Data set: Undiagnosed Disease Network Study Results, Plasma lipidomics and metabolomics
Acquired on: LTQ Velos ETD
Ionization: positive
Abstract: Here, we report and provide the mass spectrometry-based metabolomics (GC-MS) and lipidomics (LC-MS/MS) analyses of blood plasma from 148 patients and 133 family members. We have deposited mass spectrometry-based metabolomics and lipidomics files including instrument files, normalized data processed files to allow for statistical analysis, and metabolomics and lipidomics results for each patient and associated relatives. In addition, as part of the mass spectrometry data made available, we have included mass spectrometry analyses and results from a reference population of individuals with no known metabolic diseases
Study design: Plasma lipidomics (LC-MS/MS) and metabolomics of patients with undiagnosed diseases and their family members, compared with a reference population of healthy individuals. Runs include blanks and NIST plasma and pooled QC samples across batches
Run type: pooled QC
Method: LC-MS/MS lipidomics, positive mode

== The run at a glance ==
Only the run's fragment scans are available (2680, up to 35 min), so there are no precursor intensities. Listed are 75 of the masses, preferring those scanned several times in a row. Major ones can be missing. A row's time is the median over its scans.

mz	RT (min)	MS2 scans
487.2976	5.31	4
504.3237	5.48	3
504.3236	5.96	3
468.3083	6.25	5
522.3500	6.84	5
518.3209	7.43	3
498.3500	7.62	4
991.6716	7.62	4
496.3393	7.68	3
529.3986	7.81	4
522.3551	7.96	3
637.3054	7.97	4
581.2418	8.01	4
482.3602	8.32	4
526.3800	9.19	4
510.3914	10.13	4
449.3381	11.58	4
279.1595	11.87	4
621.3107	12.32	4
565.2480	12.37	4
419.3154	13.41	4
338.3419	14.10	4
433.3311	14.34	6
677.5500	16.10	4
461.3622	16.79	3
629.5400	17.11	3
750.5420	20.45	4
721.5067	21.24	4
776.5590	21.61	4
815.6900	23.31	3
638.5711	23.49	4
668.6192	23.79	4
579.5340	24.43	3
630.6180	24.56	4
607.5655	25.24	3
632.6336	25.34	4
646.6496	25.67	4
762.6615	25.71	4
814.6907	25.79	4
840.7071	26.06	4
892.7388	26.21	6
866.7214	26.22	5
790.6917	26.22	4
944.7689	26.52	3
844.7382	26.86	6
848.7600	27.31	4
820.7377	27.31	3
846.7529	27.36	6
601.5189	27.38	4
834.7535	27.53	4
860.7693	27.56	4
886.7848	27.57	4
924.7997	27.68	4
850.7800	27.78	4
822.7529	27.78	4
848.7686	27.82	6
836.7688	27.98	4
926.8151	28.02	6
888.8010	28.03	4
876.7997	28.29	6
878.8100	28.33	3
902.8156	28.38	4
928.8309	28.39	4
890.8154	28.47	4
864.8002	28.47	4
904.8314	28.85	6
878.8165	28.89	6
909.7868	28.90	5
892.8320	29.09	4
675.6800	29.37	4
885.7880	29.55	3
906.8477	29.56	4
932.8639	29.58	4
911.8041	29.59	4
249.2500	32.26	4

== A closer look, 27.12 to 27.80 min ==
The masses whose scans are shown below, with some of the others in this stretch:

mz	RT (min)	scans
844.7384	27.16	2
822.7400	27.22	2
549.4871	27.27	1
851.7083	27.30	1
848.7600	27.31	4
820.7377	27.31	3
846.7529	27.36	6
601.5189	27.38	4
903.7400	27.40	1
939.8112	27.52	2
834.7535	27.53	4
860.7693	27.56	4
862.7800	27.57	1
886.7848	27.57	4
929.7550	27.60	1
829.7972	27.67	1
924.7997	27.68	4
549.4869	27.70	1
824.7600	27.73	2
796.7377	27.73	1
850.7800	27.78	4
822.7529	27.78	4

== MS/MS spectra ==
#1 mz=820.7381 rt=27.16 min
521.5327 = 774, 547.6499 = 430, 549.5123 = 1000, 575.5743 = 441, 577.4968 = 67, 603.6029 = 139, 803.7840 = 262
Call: Ion formula probably C51H98NO6+.

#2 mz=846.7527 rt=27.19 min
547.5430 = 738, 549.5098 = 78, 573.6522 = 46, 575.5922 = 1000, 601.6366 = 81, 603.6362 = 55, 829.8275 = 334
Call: Ion formula probably C53H100NO6+. A better scan would help confirm this.

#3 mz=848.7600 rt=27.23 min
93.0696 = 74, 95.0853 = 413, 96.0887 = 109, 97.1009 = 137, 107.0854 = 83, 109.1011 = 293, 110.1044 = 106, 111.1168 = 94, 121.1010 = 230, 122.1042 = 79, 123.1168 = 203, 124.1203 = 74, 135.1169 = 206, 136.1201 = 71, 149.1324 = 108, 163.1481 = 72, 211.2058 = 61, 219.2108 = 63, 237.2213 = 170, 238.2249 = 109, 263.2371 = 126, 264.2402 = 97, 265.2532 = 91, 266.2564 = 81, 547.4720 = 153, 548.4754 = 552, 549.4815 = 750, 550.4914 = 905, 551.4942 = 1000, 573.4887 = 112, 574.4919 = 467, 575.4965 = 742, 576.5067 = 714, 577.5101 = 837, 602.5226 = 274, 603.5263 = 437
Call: Composition C53H100NO6+; not identified further. What was isolated is the M+2 isotope of that ion.

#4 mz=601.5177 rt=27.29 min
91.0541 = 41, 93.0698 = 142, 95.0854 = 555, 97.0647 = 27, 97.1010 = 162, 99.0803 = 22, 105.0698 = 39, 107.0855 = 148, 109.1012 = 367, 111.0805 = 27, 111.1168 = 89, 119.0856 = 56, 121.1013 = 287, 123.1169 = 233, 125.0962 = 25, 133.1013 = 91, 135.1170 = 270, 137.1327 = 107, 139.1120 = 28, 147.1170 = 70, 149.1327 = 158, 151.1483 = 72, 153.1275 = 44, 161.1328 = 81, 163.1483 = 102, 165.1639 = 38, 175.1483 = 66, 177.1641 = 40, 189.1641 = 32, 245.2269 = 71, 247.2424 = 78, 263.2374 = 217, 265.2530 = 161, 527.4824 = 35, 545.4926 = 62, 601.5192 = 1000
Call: Assigned product ions: 263.2374 C18H31O+, 135.1170 C10H15+, 123.1169 C9H15+, 121.1013 C9H13+, 109.1012 C8H13+, 95.0854 C7H11+. Likely formula C39H70O5 ([M+H-H2O]+, ion C39H69O4+). Estimated probability 0.85.

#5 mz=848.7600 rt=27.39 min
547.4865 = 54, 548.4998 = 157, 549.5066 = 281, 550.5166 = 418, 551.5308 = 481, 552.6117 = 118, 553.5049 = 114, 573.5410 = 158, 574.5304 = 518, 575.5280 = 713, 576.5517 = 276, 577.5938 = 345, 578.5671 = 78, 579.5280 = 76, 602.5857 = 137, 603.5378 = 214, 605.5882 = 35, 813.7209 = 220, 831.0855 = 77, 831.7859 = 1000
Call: Ion formula probably C53H100NO6+. What was isolated is the M+2 isotope of that ion.

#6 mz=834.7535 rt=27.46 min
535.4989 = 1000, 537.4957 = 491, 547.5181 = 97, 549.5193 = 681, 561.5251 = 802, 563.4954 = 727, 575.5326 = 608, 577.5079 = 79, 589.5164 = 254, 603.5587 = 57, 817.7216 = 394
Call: Ion formula probably C52H100NO6+.

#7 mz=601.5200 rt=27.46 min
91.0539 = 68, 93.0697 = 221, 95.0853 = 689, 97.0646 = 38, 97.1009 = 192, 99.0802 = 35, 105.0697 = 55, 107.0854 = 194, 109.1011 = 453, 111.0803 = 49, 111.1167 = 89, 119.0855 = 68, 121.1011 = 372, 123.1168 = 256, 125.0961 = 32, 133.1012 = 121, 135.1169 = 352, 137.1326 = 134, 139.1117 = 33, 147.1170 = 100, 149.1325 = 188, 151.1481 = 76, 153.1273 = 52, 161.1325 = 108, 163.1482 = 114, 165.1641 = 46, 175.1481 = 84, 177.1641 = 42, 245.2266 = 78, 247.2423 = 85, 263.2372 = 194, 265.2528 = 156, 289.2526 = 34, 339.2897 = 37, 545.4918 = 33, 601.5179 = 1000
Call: Fragments: 135.1169 C10H15+, 121.1011 C9H13+, 109.1011 C8H13+, 95.0853 C7H11+. Likely formula C39H70O5 ([M+H-H2O]+, ion C39H69O4+). Estimated probability 0.84.

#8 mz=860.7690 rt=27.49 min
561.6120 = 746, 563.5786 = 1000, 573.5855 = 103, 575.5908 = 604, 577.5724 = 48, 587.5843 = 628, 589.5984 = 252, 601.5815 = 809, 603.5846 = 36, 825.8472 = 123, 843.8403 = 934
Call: Ion formula probably C54H102NO6+. A better scan would help confirm this.

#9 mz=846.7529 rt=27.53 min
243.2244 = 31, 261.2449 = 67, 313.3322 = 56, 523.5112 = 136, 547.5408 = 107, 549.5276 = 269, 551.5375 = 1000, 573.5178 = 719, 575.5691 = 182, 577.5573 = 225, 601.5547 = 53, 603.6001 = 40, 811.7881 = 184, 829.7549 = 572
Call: Assigned product ions: 601.5547 C40H73O3+, 577.5573 C38H73O3+, 551.5375 C36H71O3+. Ion formula probably C53H100NO6+. Estimated probability 0.77.

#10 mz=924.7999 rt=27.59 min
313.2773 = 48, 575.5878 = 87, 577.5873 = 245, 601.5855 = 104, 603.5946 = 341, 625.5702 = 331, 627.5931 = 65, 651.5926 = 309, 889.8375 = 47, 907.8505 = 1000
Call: Composition C59H106NO6+; not identified further. A better scan would help confirm this.

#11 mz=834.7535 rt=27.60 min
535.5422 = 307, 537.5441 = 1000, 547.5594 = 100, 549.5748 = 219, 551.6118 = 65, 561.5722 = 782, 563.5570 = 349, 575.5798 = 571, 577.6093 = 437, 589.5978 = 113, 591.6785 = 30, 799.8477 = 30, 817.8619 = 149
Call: Ion formula probably C52H100NO6+.

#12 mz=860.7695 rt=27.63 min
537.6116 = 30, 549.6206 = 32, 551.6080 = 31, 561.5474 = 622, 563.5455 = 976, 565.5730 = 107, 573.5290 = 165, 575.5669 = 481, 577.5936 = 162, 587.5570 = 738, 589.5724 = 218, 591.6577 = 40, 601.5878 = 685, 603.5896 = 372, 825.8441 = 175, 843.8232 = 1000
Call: Assigned ions: 577.5936 C39H77O2+, 565.5730 C41H73+. Ion formula probably C54H102NO6+.

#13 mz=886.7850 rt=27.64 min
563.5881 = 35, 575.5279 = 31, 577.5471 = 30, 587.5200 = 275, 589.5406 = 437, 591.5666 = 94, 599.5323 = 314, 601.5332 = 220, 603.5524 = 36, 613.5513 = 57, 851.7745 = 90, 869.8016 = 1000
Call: Ion formula probably C56H104NO6+.

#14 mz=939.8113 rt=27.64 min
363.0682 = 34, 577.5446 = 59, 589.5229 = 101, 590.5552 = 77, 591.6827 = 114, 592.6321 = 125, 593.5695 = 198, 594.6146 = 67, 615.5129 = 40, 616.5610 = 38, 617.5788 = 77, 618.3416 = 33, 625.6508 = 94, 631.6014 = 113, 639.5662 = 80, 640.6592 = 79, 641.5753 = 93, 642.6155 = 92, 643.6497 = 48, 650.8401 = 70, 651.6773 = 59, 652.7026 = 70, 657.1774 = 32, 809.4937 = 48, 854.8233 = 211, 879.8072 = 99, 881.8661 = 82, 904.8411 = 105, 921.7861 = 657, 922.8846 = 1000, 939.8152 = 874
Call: Ion formula probably C59H107N2O6+. Another ion of the same compound would help confirm this.

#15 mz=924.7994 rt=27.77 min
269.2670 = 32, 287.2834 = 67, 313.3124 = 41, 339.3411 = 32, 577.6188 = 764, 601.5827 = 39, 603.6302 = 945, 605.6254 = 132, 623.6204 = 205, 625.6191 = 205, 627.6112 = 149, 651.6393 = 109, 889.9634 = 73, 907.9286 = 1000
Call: Composition C59H106NO6+; not identified further. A better scan would help confirm this.

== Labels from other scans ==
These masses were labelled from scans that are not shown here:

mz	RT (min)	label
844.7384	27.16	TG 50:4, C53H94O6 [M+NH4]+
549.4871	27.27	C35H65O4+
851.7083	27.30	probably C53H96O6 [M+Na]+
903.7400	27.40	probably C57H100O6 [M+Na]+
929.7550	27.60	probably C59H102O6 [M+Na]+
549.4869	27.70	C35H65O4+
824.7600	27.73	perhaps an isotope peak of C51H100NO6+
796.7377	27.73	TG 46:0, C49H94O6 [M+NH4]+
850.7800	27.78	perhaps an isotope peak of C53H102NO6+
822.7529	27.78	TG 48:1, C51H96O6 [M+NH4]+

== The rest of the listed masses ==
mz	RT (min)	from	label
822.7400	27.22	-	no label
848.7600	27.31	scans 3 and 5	perhaps an isotope peak of C53H100NO6+
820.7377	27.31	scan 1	tentatively C51H98NO6+
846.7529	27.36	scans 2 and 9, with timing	probably [M+NH4]+ of the molecule that gives 851.7083 (C53H96O6)
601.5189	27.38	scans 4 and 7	probably C39H70O5 [M+H-H2O]+
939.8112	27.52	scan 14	tentatively C59H107N2O6+
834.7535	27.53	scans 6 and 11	tentatively C52H100NO6+
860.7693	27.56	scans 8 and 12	tentatively C54H102NO6+
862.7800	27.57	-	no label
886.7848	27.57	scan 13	tentatively C56H104NO6+
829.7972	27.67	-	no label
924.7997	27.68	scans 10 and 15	probably C59H106NO6+

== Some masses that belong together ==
- At 27.30 min, 2 masses probably come from one molecule, C53H96O6: 851.7083 [M+Na]+ and 846.7529 [M+NH4]+.